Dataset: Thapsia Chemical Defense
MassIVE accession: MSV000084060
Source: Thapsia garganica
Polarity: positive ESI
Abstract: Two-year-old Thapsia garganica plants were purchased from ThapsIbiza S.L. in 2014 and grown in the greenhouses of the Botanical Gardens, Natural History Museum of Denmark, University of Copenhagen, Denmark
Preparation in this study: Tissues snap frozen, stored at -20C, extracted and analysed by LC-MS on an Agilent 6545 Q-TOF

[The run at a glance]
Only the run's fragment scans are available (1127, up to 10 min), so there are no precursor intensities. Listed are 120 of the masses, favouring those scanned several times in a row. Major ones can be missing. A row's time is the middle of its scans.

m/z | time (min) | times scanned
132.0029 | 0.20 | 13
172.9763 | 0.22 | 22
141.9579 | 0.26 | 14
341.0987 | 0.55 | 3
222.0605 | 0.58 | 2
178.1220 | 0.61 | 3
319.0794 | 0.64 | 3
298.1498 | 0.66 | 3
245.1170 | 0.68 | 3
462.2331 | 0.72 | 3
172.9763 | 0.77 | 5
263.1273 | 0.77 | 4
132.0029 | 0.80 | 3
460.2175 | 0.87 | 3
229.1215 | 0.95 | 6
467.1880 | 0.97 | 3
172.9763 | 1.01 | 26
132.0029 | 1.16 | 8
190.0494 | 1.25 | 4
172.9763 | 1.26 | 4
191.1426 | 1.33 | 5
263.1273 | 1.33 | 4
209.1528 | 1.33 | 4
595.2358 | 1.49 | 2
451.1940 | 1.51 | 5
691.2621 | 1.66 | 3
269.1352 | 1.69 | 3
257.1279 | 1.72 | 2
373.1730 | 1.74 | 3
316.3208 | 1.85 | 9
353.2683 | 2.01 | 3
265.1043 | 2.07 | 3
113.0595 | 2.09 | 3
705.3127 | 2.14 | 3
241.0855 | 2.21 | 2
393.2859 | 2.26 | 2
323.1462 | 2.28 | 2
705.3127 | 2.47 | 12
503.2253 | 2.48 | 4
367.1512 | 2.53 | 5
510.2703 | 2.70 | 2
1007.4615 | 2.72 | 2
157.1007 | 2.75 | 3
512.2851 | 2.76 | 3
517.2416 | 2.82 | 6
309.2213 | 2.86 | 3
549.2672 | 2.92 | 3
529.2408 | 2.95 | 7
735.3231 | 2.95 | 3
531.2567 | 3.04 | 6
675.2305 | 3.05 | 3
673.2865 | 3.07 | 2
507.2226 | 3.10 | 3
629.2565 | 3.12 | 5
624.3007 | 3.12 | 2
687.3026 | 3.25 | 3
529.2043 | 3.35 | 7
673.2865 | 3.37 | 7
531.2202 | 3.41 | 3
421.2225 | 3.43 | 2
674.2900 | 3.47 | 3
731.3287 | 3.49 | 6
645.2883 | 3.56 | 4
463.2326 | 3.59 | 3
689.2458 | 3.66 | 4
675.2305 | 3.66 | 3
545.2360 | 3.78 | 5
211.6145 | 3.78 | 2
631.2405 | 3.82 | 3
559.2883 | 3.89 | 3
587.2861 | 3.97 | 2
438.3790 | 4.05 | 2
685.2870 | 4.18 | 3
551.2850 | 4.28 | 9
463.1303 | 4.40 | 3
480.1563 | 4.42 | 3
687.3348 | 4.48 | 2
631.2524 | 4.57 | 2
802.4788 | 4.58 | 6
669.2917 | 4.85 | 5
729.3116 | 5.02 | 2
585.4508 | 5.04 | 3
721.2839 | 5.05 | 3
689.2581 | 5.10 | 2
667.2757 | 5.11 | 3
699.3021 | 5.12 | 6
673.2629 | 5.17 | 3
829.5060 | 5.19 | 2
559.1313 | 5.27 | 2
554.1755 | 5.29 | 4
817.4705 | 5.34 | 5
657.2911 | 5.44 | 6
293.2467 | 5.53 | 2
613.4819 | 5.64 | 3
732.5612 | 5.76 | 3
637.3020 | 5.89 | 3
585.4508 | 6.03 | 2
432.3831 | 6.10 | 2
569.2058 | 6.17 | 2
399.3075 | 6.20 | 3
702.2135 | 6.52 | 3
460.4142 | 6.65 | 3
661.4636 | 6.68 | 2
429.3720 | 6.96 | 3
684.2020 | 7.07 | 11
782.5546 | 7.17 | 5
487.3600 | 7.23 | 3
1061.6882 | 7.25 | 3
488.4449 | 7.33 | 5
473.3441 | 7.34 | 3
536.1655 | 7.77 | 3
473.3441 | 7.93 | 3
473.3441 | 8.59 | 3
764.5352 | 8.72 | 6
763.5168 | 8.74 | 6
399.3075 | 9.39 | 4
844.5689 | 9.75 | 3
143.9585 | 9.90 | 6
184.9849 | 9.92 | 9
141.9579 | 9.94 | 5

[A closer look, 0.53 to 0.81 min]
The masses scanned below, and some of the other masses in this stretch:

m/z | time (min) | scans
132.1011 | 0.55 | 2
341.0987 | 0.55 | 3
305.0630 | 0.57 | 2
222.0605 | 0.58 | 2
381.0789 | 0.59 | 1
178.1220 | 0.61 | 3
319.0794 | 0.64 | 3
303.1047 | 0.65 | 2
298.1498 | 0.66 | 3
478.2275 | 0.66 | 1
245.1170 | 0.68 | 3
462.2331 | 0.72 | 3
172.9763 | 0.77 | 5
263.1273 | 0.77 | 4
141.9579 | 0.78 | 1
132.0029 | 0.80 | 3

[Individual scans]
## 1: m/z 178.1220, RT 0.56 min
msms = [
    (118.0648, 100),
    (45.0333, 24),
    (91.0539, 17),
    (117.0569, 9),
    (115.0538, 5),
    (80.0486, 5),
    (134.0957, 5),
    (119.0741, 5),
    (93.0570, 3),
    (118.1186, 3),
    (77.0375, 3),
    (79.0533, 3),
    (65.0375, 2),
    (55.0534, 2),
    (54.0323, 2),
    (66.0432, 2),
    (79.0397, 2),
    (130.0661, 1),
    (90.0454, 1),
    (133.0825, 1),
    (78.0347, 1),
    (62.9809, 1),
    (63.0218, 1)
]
Composition C11H16NO+; not identified further.
Fragment ions: 45.0333 C2H5O+ | 80.0486 C5H6N+ (C6H10O lost) | 91.0539 C7H7+ (C4H9NO lost) | 115.0538 C9H7+ | 118.0648 C8H8N+ (C3H8O lost) | 134.0957 C9H12N+ (C2H4O lost)

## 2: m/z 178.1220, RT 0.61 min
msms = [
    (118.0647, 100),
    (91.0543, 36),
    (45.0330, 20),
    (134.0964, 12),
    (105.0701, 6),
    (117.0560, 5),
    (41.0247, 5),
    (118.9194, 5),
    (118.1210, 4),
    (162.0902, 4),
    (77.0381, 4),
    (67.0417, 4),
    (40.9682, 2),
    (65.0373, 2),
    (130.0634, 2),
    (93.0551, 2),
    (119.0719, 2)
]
Composition C11H16NO+; not identified further.
Fragment ions: 45.0330 C2H5O+ | 77.0381 C6H5+ | 91.0543 C7H7+ (C4H9NO lost) | 105.0701 C8H9+ (C3H7NO lost) | 118.0647 C8H8N+ (C3H8O lost) | 134.0964 C9H12N+ (C2H4O lost) | 162.0902 C10H12NO+ (CH4 lost)

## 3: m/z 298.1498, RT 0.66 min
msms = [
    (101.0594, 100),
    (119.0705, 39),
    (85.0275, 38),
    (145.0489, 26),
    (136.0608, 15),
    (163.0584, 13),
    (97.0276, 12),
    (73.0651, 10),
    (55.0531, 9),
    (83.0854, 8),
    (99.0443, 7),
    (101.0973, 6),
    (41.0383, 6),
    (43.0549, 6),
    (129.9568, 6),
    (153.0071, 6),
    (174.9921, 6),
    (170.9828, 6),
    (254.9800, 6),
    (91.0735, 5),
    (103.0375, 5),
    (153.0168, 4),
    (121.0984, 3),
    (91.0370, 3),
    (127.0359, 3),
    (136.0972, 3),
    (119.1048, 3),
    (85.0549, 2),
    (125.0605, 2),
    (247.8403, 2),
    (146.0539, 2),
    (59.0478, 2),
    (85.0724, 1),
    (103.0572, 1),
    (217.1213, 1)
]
Ion formula probably C11H24NO8+. A better scan would help confirm this.
Fragment ions: 41.0383 C3H5+ | 43.0549 C3H7+ | 55.0531 C4H7+ | 73.0651 C4H9O+ | 83.0854 C6H11+ | 85.0275 C4H5O2+ | 97.0276 C5H5O2+ | 99.0443 C5H7O2+ | 101.0594 C5H9O2+ | 103.0375 C4H7O3+ | 119.0705 C5H11O3+ | 145.0489 C6H9O4+ | 153.0168 C7H5O4+ | 163.0584 C6H11O5+

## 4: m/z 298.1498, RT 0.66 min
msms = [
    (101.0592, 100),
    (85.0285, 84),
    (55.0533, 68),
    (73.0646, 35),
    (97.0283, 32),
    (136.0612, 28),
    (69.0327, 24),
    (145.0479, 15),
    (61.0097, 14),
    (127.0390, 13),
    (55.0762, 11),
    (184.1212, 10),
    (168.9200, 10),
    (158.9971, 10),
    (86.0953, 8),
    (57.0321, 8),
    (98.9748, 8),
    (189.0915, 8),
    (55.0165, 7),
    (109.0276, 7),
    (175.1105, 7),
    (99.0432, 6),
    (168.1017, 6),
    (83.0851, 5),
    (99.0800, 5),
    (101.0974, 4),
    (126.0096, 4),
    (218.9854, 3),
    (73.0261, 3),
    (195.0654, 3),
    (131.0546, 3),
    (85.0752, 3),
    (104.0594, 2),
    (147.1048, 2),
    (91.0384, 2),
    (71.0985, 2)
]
Ion formula probably C11H24NO8+.
Fragment ions: 55.0533 C4H7+ | 69.0327 C4H5O+ | 73.0646 C4H9O+ | 83.0851 C6H11+ | 85.0285 C4H5O2+ | 97.0283 C5H5O2+ | 99.0432 C5H7O2+ | 99.0800 C6H11O+ | 101.0592 C5H9O2+ | 109.0276 C6H5O2+ | 127.0390 C6H7O3+ | 145.0479 C6H9O4+ | 168.1017 C9H14NO2+

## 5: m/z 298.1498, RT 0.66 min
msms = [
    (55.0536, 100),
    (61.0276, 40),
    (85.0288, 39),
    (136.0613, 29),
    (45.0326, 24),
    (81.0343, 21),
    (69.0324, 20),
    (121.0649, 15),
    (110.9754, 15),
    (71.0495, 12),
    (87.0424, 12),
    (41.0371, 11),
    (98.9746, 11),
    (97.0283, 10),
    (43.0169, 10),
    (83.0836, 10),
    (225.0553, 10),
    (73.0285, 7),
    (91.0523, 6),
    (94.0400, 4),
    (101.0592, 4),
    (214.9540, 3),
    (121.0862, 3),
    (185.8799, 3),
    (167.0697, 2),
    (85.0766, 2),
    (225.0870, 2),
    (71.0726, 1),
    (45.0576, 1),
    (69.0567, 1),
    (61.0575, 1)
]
Ion formula probably C11H24NO8+.
Fragment ions: 43.0169 C2H3O+ | 45.0326 C2H5O+ | 55.0536 C4H7+ | 61.0276 C2H5O2+ | 69.0324 C4H5O+ | 71.0495 C4H7O+ | 73.0285 C3H5O2+ | 81.0343 C5H5O+ | 85.0288 C4H5O2+ | 97.0283 C5H5O2+ | 121.0649 C8H9O+
Ranked candidates for C11H20O8 [M+NH4]+: CCCOC(=O)COC1OC(CO)C(O)C(O)C1O 5% | CC1OC(CO)C(OC2OC(CO)C(O)C2O)C1O 3% | C=C(COC1OC(CO)C(O)C(O)C1O)C(O)CO 3% | none of these 89%

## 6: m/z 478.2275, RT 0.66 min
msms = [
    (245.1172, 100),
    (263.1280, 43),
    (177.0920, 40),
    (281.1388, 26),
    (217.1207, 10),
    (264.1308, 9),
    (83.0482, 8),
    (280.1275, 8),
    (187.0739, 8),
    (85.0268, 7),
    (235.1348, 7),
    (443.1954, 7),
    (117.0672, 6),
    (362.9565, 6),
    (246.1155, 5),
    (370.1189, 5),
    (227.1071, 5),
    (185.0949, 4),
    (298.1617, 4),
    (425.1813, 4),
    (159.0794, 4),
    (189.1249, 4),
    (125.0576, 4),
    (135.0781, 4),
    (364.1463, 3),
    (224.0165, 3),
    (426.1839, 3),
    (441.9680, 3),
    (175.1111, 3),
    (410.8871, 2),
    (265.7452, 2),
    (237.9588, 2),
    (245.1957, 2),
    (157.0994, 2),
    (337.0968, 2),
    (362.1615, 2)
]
Likely formula C21H32O11 ([M+NH4]+, ion C21H36NO11+).
Fragment ions: 83.0482 C5H7O+ | 185.0949 C13H13O+ | 187.0739 C12H11O2+ | 217.1207 C14H17O2+ | 227.1071 C15H15O2+ | 245.1172 C15H17O3+ | 281.1388 C15H21O5+

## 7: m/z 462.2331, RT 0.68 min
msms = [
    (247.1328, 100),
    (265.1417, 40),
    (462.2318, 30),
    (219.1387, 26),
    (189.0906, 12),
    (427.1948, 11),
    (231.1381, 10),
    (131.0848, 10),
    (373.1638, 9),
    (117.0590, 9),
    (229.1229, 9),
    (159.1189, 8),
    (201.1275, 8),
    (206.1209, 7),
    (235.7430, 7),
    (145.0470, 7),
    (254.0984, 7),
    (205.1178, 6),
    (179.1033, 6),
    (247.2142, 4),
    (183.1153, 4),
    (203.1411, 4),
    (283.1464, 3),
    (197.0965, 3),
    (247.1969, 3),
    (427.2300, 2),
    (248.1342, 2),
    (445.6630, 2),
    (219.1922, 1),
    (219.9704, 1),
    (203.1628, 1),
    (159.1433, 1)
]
Ion formula probably C21H36NO10+.
Fragment ions: 131.0848 C10H11+ | 189.0906 C12H13O2+ | 201.1275 C14H17O+ | 219.1387 C14H19O2+ | 229.1229 C15H17O2+ | 231.1381 C15H19O2+ | 247.1328 C15H19O3+ | 265.1417 C15H21O4+ | 373.1638 C21H25O6+ | 427.1948 C21H31O9+ (H2O + NH3 lost) | 462.2318 precursor

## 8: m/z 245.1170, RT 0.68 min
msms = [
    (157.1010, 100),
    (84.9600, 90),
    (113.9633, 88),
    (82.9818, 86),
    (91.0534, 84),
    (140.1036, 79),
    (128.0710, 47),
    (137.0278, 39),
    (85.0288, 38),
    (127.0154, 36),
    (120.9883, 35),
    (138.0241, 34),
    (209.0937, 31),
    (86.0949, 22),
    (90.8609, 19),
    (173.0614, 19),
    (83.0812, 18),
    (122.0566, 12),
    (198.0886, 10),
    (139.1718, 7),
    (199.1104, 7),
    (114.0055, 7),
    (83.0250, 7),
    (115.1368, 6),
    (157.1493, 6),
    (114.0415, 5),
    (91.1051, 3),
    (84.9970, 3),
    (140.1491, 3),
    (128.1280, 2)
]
Small ions: 157.1010 C12H13+, 85.0288 C4H5O2+.

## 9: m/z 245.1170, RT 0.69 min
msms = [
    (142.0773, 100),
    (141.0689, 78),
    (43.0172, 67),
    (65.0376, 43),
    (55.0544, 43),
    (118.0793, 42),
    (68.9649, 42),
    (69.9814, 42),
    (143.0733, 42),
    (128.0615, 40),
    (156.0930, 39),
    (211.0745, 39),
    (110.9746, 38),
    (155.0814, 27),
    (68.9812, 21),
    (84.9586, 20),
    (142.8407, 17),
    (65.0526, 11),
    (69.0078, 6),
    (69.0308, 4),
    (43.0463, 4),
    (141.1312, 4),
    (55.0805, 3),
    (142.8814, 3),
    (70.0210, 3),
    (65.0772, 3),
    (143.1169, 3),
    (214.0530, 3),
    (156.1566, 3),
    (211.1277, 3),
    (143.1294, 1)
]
Composition C15H17O3+; not identified further.
Fragment ions: 43.0172 C2H3O+ | 55.0544 C4H7+ | 65.0376 C5H5+ | 128.0615 C10H8+• | 141.0689 C11H9+ | 142.0773 C11H10+• | 156.0930 C12H12+• | 211.0745 C14H11O2+

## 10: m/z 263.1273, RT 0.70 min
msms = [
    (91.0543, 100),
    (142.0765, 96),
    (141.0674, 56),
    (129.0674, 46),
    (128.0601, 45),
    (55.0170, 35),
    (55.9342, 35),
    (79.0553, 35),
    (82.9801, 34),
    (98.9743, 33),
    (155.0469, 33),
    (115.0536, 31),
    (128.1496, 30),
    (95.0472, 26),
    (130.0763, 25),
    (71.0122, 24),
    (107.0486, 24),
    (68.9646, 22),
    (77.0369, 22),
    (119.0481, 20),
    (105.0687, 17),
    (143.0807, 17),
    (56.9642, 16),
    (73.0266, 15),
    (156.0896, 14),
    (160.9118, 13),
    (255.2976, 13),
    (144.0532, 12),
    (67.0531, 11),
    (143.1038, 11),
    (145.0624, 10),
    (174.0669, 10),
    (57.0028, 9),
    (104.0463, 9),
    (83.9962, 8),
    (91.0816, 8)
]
Likely formula C15H18O4 ([M+H]+, ion C15H19O4+). Much of the strong signal is not assigned to this ion.

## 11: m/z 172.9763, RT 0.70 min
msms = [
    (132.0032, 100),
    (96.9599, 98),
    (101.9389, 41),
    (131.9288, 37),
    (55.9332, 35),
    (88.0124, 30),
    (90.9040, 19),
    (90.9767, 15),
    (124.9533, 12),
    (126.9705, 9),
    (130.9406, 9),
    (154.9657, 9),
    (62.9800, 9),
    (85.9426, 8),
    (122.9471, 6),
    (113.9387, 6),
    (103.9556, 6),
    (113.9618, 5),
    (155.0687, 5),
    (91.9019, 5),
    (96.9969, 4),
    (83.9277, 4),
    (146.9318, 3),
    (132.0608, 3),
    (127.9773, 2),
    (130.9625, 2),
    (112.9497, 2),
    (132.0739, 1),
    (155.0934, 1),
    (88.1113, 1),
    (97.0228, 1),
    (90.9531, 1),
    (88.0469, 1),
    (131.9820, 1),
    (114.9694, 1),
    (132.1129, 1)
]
Reads as inorganic or metal-containing ion.

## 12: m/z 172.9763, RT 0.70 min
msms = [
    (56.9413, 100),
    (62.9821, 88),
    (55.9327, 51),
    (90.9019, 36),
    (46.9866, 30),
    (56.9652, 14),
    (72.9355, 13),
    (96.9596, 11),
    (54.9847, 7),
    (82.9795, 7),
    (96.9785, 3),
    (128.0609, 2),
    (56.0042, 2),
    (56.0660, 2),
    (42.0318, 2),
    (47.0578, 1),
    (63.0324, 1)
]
Reads as inorganic or metal-containing ion.

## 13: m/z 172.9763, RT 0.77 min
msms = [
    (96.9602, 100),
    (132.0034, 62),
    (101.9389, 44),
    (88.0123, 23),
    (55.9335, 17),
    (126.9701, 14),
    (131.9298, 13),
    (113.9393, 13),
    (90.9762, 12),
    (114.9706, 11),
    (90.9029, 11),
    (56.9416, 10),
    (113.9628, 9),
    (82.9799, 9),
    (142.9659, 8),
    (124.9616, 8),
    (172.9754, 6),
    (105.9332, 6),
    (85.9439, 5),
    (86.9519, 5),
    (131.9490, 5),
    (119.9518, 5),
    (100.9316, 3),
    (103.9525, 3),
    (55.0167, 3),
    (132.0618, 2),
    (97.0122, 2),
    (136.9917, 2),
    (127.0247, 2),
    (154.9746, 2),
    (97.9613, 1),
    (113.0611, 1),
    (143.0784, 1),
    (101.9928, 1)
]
Reads as inorganic or metal-containing ion.

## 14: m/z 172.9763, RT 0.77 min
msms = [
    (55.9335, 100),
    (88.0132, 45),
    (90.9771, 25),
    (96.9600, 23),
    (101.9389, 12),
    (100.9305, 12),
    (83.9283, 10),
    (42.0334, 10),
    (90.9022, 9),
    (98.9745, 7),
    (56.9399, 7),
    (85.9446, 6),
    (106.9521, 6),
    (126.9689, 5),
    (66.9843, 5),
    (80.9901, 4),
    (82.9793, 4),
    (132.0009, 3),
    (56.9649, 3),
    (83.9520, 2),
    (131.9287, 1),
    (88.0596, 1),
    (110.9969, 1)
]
Reads as inorganic or metal-containing ion.

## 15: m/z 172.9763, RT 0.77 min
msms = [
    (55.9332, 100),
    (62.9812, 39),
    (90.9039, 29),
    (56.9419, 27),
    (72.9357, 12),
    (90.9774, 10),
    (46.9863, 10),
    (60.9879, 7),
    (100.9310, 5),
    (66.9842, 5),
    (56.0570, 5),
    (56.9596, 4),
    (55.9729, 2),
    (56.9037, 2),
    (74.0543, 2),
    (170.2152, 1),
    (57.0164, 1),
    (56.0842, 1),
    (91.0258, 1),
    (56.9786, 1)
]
Reads as inorganic or metal-containing ion.

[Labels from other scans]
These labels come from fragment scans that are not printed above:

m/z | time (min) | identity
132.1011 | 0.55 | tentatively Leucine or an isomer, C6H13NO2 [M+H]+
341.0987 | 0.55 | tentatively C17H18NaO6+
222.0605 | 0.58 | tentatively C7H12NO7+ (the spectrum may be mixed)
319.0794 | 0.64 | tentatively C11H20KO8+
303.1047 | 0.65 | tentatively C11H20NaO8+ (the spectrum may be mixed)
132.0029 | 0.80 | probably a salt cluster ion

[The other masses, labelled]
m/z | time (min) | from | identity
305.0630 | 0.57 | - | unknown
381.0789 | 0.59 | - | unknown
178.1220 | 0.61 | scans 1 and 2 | C11H16NO+
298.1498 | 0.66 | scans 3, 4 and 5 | tentatively C11H24NO8+
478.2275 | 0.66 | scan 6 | probably C21H32O11 [M+NH4]+
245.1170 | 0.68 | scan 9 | C15H17O3+
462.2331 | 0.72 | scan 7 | tentatively C21H36NO10+
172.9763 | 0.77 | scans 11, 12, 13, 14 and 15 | probably an inorganic or metal-containing ion
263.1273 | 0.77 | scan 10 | probably C15H18O4 [M+H]+ (the spectrum may be mixed)
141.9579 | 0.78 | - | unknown